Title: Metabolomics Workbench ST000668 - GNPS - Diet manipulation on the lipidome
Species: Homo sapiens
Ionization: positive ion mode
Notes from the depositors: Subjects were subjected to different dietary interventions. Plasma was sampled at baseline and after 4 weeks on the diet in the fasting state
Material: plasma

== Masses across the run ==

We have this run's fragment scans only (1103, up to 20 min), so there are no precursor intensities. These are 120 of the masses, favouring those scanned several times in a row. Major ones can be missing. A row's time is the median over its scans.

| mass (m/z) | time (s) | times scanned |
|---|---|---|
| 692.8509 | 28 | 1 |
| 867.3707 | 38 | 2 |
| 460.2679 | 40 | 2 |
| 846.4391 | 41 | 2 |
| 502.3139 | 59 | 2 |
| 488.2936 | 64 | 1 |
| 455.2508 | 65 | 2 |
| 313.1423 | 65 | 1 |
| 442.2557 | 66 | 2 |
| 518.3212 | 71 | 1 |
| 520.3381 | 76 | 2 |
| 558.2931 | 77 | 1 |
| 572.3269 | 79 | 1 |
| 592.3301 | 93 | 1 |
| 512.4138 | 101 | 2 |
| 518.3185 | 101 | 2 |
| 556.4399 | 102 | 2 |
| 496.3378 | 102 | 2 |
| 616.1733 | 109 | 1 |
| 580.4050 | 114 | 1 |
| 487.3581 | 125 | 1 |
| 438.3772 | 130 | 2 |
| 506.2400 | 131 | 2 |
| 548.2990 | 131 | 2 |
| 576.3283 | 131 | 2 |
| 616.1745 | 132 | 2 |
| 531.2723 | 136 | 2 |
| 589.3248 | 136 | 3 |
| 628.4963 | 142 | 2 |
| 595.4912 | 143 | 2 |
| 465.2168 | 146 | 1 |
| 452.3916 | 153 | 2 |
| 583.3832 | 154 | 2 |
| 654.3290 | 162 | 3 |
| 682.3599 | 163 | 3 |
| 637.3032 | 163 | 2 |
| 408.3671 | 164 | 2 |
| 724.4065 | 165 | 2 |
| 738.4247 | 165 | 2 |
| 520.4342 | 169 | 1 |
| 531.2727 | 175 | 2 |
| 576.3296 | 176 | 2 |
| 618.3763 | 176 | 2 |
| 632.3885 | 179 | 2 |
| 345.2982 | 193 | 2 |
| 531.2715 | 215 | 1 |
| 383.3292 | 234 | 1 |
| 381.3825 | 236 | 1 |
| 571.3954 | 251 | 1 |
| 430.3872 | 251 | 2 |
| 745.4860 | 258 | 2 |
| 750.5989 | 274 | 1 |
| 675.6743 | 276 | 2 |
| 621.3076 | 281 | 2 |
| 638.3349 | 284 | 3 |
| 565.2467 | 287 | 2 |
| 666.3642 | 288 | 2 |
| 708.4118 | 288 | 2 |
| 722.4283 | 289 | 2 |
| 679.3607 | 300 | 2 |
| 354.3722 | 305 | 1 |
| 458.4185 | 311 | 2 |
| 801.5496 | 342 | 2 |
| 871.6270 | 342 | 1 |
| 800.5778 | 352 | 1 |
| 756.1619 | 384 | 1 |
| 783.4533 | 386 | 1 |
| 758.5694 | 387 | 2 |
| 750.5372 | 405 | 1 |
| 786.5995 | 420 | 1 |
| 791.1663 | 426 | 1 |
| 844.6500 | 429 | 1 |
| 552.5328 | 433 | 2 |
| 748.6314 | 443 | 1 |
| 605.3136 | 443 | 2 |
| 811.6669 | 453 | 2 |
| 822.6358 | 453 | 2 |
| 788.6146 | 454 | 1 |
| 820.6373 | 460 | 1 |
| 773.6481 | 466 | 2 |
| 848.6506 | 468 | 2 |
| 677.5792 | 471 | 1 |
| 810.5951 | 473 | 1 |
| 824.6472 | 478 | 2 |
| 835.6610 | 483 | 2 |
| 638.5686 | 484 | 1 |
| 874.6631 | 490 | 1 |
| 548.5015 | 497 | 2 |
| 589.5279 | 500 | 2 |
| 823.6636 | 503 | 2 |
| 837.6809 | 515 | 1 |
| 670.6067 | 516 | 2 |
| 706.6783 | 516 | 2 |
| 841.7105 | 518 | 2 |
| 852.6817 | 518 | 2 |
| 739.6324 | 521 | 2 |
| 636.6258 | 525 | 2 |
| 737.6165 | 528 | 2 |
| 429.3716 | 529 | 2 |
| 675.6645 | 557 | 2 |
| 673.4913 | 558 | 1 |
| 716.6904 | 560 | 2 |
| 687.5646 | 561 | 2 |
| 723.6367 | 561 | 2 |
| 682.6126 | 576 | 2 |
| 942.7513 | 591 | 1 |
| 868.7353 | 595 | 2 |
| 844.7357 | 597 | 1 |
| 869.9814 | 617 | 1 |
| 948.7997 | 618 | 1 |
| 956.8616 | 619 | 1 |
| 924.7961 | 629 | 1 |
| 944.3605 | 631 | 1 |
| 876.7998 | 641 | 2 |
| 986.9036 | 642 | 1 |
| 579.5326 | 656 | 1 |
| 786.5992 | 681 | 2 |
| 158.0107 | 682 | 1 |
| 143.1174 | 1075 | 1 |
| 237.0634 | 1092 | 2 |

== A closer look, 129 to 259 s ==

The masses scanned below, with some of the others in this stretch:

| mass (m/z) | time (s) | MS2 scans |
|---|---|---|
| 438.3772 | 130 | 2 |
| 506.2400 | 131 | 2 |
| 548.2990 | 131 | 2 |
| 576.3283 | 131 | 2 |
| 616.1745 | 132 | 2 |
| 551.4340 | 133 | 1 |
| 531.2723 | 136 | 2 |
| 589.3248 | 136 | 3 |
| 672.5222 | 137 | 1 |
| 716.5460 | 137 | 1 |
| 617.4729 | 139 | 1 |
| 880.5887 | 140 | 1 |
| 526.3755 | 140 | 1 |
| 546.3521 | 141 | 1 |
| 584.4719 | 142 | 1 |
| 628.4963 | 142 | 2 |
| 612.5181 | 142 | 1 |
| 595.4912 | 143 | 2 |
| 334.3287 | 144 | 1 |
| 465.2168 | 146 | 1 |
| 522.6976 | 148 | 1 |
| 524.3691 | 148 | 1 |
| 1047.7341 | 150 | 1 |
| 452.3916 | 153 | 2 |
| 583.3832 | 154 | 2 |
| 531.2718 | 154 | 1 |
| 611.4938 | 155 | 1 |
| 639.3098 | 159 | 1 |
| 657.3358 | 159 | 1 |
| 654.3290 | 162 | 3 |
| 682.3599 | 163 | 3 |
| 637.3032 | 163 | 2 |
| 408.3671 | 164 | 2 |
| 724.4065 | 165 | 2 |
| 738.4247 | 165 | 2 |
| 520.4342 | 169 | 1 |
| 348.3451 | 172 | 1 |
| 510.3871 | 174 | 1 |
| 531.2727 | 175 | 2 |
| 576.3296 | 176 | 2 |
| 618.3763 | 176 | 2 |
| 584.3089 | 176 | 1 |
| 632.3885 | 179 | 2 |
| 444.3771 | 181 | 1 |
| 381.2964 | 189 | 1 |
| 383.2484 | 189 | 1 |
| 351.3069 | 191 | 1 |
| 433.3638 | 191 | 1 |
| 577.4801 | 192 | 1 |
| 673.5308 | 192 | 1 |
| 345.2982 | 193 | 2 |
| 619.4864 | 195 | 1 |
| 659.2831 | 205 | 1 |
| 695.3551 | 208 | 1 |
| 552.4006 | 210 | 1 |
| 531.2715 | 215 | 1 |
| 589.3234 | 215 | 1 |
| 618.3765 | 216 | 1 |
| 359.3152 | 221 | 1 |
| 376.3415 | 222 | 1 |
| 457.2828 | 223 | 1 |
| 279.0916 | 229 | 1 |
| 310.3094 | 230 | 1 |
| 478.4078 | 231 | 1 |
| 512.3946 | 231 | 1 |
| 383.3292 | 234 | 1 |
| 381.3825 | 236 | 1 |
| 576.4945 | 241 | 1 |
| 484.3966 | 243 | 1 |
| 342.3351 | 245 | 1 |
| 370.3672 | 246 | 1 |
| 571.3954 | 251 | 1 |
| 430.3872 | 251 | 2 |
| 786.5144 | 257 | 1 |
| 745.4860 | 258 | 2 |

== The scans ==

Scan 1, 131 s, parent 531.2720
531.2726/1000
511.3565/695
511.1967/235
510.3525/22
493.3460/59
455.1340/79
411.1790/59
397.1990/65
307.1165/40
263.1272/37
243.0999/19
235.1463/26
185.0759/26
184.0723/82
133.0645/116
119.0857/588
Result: Best ion formula, uncertain: C33H39O6+. Another ion of the same compound would help confirm this.

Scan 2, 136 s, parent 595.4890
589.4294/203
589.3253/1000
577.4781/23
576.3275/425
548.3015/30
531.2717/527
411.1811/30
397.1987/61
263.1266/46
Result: Best ion formula, uncertain: C36H67O6+. Another ion of the same compound would help confirm this. Some main peaks are unassigned, so the spectrum may be mixed.

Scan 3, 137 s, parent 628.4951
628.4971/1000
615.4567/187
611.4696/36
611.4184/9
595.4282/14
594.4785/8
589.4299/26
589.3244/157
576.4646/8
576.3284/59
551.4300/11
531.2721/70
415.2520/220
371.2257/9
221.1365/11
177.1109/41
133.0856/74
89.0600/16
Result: Assigned ions: 611.4696 C32H67O10+, 415.2520 C18H39O10+, 371.2257 C16H35O9+, 177.1109 C8H17O4+, 133.0856 C6H13O3+, 89.0600 C4H9O2+. Ion C32H70NO10+, likely [M+NH4]+ of C32H66O10; structure open.

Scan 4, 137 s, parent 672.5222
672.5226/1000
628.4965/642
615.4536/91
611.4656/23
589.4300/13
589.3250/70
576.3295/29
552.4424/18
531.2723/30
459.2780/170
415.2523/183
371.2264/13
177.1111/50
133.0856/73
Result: Composition C34H74NO11+; not identified further. This scan alone may not settle the call.

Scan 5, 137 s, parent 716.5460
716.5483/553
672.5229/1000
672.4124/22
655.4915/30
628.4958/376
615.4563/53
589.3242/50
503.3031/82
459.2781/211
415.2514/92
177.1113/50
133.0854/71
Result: Assigned ions: 503.3031 C22H47O12+, 459.2781 C20H43O11+, 415.2514 C18H39O10+. Best ion formula, uncertain: C36H78NO12+.

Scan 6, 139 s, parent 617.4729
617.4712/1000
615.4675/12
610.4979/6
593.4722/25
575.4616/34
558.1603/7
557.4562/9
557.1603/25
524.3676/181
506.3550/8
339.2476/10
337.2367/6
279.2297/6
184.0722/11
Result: Best ion formula, uncertain: C36H66NaO6+. This scan alone may not settle the call.

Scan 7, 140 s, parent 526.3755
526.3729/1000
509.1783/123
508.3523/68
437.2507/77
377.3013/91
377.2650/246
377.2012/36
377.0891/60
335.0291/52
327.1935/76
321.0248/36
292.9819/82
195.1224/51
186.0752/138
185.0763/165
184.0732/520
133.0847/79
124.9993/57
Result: Best ion formula, uncertain: C26H55NO7P+. The selected precursor is its M+2 isotope peak.

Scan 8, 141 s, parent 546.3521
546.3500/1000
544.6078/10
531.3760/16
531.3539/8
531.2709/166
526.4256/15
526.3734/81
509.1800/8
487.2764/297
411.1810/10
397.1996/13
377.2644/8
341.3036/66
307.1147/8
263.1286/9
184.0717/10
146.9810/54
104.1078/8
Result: Assigned product ions: 487.2764 C23H45NaO7P+, 341.3036 C21H41O3+, 146.9810 C2H5NaO4P+. A weak lead: LPC 18:0, C26H54NO7P, [M+Na]+. (p = 0.68)

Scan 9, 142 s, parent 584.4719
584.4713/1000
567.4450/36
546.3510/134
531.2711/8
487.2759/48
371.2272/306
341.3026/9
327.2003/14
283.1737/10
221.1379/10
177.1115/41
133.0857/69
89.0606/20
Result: Peaks explained: 567.4450 C30H63O9+, 371.2272 C16H35O9+, 177.1115 C8H17O4+, 133.0857 C6H13O3+. [M+NH4]+ of C30H62O9; a weak lead is CCCCCCCCCCCCCCOCCOCCOCCOCCOCCOCCOCCOCCO or something close to it. (p = 0.51). Likely class: Organooxygen compounds.
Candidates for C30H62O9 [M+NH4]+, with the chance of each:
CCCCCCCCCCCCCCOCCOCCOCCOCCOCCOCCOCCOCCO 0.42
CCCCCCCCCCCCC(C)OCCOCCOCCOCCOCCOCCOCCOCCO (in silico) 0.05
none of these 0.53

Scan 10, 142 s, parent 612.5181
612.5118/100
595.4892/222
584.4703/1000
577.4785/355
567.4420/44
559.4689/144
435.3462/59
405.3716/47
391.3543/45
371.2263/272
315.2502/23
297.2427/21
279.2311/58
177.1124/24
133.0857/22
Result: Ion C36H70NO6+, likely [M+NH4]+ of C36H66O6; structure open. Some main peaks are unassigned, so the spectrum may be mixed.

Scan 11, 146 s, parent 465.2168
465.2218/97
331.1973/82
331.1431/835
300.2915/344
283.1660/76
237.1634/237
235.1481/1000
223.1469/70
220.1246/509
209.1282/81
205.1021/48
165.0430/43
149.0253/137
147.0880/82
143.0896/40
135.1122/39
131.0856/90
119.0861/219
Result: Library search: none. No confident formula. Fragments with one fitting formula: 131.0856 C10H11+, 119.0861 C9H11+.

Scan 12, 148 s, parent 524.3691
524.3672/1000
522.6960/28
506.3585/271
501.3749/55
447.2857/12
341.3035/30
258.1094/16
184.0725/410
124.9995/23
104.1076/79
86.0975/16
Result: Peaks explained: 506.3585 C26H53NO6P+, 184.0725 C5H15NO4P+. LPC 18:0, C26H54NO7P, [M+H]+; lysophosphatidylcholine by its class-specific fragments.

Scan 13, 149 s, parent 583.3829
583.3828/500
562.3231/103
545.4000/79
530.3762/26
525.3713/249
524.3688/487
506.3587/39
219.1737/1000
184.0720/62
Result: Fragments: 525.3713 C32H49N2O4+, 219.1737 C15H23O+. Best ion formula, uncertain: C33H51N4O5+. (p = 0.57).
Candidates for C33H47N3O5 [M+NH4]+, with the chance of each:
CC(C)(C)c1cc(Cn2c(=O)[nH]c(=O)n(Cc3cc(C(C)(C)C)c(O)c(C(C)(C)C)c3)c2=O)cc(C(C)(C)C)c1O 0.46
none of these 0.54

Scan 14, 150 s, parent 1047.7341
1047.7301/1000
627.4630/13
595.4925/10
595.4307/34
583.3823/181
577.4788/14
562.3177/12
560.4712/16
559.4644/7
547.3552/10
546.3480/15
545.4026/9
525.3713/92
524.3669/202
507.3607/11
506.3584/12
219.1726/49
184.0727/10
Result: Comes out with scan 12, and together they fit one molecule, C26H54NO7P, as [M+H]+ there and [2M+H]+ here. So this ion is probably C52H109N2O14P2+.

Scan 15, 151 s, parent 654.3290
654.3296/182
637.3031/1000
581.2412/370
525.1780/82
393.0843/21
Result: Assigned product ions: 637.3031 C33H51O8P2+, 581.2412 C29H43O8P2+, 525.1780 C25H35O8P2+. [M+NH4]+ of C33H50O8P2; best candidate, uncertain: CC(C)(C)c1ccc(OP2(=O)OCC3(CO2)COP(=O)(Oc2ccc(C(C)(C)C)cc2C(C)(C)C)OC3)c(C(C)(C)C)c1. (p = 0.63).
Candidates for C33H50O8P2 [M+NH4]+, with the chance of each:
CC(C)(C)c1ccc(OP2(=O)OCC3(CO2)COP(=O)(Oc2ccc(C(C)(C)C)cc2C(C)(C)C)OC3)c(C(C)(C)C)c1 0.63
none of these 0.37

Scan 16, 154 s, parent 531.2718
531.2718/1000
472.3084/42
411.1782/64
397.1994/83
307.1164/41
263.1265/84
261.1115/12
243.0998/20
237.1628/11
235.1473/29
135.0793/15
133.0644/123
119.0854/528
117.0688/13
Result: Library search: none. Candidate ion formulas, none certain: C33H39O6+, score 0.33; C26H44O9P+, score 0.26; C25H43N2O8S+, score 0.16. Fragments with one fitting formula: 119.0854 C9H11+.

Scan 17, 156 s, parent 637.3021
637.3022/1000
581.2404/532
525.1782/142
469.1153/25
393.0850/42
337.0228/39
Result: Appears at about the same time as scan 15, and together they fit one molecule, C33H50O8P2, as [M+NH4]+ there and [M+H]+ here. So this ion is probably C33H51O8P2+.

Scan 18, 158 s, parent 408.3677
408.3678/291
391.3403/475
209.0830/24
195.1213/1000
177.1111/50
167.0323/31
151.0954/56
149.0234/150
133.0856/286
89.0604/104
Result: Fragments: 391.3403 C22H47O5+, 195.1213 C8H19O5+, 151.0954 C6H15O4+. [M+NH4]+ of C22H46O5; a weak lead is 2-[2-[2-(2-tetradecoxyethoxy)ethoxy]ethoxy]ethanol, CCCCCCCCCCCCCCOCCOCCOCCOCCO or something close to it. (p = 0.50)

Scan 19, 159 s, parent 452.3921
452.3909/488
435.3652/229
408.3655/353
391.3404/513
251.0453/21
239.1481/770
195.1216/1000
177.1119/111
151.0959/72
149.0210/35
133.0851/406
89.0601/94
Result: Fragment formulas: 391.3404 C22H47O5+, 239.1481 C10H23O6+, 195.1216 C8H19O5+. Ion C24H54NO6+, likely [M+NH4]+ of C24H50O6; structure open. (p = 0.97). Likely class: Organooxygen compounds.
Candidates for C24H50O6 [M+NH4]+, with the chance of each:
CCCCCCCCCCCCCCOCCOCCOCCOCCOCCO 0.49
none of these 0.51

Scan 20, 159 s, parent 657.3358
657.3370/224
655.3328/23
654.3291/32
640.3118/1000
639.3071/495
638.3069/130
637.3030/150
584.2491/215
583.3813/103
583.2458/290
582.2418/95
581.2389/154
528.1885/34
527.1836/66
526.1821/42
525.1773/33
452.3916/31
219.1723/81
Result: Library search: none. No confident formula. Precursor loses NH3 to 640.3118.

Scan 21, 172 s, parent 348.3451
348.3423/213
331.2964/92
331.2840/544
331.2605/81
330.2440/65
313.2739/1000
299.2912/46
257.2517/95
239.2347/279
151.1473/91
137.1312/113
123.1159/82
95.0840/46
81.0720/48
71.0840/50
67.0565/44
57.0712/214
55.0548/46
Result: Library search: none. No confident formula. Fragments with one fitting formula: 123.1159 C9H15+.

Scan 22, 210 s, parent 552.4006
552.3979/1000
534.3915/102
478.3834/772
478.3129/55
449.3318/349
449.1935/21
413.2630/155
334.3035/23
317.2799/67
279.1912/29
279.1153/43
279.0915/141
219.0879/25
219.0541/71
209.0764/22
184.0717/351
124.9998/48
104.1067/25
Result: Assigned ions: 534.3915 C28H57NO6P+, 124.9998 C2H6O4P+. Fragments are those of a lysophosphatidylcholine. Mass fits LPC 20:0, C28H58NO7P, as [M+H]+. Branching and the place of the chain on the backbone are not determined.

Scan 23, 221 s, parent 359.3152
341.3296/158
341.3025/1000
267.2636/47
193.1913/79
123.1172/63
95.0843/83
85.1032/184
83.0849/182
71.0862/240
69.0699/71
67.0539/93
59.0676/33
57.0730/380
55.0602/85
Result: Likely the lipid MG 18:0 (C21H42O4, [M+H]+). (p = 0.72)

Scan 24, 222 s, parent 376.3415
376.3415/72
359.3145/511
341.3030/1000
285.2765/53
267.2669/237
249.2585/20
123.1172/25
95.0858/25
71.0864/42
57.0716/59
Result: Comes out with scan 23, and the two masses fit one molecule, C21H42O4, as [M+H]+ there and [M+NH4]+ here. So this ion is probably C21H46NO4+.

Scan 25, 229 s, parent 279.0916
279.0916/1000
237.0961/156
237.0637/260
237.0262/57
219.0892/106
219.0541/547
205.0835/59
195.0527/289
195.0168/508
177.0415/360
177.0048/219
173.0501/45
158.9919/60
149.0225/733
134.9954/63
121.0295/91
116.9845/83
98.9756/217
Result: Reads as calcium adduct ion (CaC10H23O4S+). (p = 0.68)

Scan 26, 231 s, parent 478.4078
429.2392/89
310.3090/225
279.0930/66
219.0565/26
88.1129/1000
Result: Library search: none. Candidate ion formulas, none certain: C30H56NOS+, score 0.13. Fragments with one fitting formula: 88.1129 C5H14N+.

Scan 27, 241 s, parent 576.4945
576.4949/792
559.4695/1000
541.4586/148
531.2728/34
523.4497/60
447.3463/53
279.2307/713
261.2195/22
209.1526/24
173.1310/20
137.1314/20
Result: Assigned product ions: 559.4695 C36H63O4+, 541.4586 C36H61O3+, 523.4497 C36H59O2+, 279.2307 C18H31O2+. Ion C36H66NO4+, likely [M+NH4]+ of C36H62O4; structure open. (p = 0.98)

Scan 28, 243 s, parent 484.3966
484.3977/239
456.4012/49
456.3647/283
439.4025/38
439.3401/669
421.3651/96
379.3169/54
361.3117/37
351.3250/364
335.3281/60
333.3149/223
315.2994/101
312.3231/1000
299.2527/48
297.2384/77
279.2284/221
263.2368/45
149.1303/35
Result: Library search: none. No confident formula. Precursor loses C2H4 to 456.3647, C2H7N to 439.3401.

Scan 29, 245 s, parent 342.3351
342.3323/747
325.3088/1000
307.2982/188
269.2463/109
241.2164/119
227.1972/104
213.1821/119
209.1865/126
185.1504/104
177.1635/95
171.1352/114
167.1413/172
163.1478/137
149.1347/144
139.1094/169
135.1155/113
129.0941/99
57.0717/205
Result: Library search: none. Candidate ion formulas, none certain: C21H44NO2+, score 0.66. If right, neutral C21H43NO2, [M+H]+. Assuming C21H44NO2+: fragment formulas: 325.3088 C21H41O2+, 307.2982 C21H39O+, 269.2463 C17H33O2+, 241.2164 C15H29O2+, 177.1635 C13H21+, 163.1478 C12H19+. Precursor loses NH3 to 325.3088, H2O + NH3 to 307.2982.

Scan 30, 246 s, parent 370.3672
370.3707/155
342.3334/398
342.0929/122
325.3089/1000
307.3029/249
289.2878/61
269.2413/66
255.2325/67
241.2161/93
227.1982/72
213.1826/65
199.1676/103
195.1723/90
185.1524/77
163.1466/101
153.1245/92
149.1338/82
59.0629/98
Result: Fragments: 325.3089 C21H41O2+, 241.2161 C15H29O2+. Best ion formula, uncertain: C23H48NO2+. (p = 0.76)

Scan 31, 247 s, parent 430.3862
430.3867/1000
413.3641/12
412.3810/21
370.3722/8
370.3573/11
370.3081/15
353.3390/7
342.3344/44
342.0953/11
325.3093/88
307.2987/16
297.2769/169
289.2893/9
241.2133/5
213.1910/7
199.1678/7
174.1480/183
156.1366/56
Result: Peaks explained: 297.2769 C19H37O2+, 174.1480 C9H20NO2+. Ion C25H52NO4+, likely [M+H]+ of C25H51NO4; structure open. (p = 0.93).
Candidates for C25H51NO4 [M+H]+, with the chance of each:
CCCCCCCCCCCCCCCC(=O)OC(C)CN(CC(C)O)CC(C)O (in silico) 0.17
none of these 0.83

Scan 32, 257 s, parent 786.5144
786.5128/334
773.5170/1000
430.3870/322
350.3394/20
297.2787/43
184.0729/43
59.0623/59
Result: Best ion formula, uncertain: C46H68N5O6+. Another ion of the same compound would help confirm this. Some main peaks are unassigned, so the spectrum may be mixed.

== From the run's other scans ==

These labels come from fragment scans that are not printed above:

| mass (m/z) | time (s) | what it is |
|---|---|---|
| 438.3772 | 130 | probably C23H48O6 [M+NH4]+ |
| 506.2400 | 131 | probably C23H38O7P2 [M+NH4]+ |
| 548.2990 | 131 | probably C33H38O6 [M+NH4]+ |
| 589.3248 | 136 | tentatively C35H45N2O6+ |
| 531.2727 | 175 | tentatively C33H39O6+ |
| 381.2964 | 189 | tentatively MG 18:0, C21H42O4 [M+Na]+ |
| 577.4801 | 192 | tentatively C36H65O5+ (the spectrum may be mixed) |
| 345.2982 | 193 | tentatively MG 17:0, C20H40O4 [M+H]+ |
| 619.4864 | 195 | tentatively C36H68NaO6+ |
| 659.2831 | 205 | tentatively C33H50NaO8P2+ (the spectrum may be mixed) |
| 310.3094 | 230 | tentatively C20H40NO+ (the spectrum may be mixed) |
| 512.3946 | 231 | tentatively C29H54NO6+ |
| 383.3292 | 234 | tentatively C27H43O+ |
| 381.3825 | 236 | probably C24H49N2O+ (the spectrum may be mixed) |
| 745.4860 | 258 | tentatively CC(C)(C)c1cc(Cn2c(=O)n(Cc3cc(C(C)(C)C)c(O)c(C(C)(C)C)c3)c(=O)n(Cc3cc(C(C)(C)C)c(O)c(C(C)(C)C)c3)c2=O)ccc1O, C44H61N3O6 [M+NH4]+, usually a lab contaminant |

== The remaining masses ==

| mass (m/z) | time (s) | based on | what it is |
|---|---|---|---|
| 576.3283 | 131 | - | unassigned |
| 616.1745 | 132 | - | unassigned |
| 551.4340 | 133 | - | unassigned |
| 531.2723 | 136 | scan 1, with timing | probably [M+H]+ of the molecule that gives 548.2990 (C33H38O6) |
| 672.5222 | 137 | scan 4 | probably C34H74NO11+ |
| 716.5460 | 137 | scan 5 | tentatively C36H78NO12+ |
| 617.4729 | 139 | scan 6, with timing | probably [M+Na]+ of the molecule that gives 612.5181 (C36H66O6) |
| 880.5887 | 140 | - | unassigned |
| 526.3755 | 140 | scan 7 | perhaps an isotope peak of C26H55NO7P+ |
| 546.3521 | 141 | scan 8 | tentatively LPC 18:0, C26H54NO7P [M+Na]+ |
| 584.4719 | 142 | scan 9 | tentatively CCCCCCCCCCCCCCOCCOCCOCCOCCOCCOCCOCCOCCO or an isomer, C30H62O9 [M+NH4]+, usually a lab contaminant |
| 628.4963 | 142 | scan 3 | probably C32H66O10 [M+NH4]+ |
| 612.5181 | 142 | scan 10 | probably C36H66O6 [M+NH4]+ (the spectrum may be mixed) |
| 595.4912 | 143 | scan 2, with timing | probably [M+H]+ of the molecule that gives 612.5181 (C36H66O6) |
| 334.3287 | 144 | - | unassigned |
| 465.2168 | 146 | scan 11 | unassigned |
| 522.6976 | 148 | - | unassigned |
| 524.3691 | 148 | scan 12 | LPC 18:0, C26H54NO7P [M+H]+ |
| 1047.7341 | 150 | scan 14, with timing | probably [2M+H]+ of the molecule that gives 524.3691 (LPC 18:0) |
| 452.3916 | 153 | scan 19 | probably C24H50O6 [M+NH4]+ |
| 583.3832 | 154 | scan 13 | tentatively C33H51N4O5+ |
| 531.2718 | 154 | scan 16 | unassigned |
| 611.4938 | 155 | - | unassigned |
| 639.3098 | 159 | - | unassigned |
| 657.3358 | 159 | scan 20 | unassigned |
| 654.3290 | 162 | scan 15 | tentatively CC(C)(C)c1ccc(OP2(=O)OCC3(CO2)COP(=O)(Oc2ccc(C(C)(C)C)cc2C(C)(C)C)OC3)c(C(C)(C)C)c1, C33H50O8P2 [M+NH4]+, usually a lab contaminant |
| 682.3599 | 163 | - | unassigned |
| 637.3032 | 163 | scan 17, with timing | probably [M+H]+ of the molecule that gives 654.3290 (C33H50O8P2), usually a lab contaminant |
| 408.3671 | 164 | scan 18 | tentatively 2-[2-[2-(2-tetradecoxyethoxy)ethoxy]ethoxy]ethanol or an isomer, C22H46O5 [M+NH4]+, usually a lab contaminant |
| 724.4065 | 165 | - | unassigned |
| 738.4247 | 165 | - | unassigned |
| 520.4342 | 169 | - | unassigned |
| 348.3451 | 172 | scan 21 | unassigned |
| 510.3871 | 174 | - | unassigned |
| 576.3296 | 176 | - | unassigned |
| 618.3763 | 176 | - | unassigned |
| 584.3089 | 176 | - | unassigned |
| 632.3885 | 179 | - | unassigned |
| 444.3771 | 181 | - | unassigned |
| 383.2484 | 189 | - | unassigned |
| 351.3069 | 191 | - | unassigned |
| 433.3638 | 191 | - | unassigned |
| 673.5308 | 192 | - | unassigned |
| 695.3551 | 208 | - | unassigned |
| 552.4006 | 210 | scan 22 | LPC 20:0, C28H58NO7P [M+H]+ |
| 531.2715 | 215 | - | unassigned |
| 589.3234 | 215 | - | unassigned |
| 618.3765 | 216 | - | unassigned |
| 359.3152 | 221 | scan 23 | likely MG 18:0, C21H42O4 [M+H]+ |
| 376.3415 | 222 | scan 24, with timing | probably [M+NH4]+ of the molecule that gives 359.3152 (likely MG 18:0) |
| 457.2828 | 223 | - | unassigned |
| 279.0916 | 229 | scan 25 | probably a calcium adduct ion |
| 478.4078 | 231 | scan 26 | unassigned |
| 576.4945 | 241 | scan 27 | probably C36H62O4 [M+NH4]+ |
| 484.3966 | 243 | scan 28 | unassigned |
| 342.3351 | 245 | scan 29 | unassigned |
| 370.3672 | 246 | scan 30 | tentatively C23H48NO2+ |
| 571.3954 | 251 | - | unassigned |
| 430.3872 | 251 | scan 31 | probably C25H51NO4 [M+H]+ |
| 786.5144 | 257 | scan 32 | tentatively C46H68N5O6+ (the spectrum may be mixed) |

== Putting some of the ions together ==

- At 131 s, 2 masses probably come from one molecule, C33H38O6: 548.2990 [M+NH4]+ and 531.2723 [M+H]+.
- At 142 s, 3 masses probably come from one molecule, C36H66O6: 612.5181 [M+NH4]+, 595.4912 [M+H]+ and 617.4729 [M+Na]+.
- At 148 s, 2 masses probably come from one molecule, LPC 18:0 (C26H54NO7P): 524.3691 [M+H]+ and 1047.7341 [2M+H]+.
- At 162 s, 2 masses probably come from one molecule, tentatively CC(C)(C)c1ccc(OP2(=O)OCC3(CO2)COP(=O)(Oc2ccc(C(C)(C)C)cc2C(C)(C)C)OC3)c(C(C)(C)C)c1 (C33H50O8P2), usually a lab contaminant: 654.3290 [M+NH4]+ and 637.3032 [M+H]+.
- At 221 s, 2 masses probably come from one molecule, likely MG 18:0 (C21H42O4): 359.3152 [M+H]+ and 376.3415 [M+NH4]+.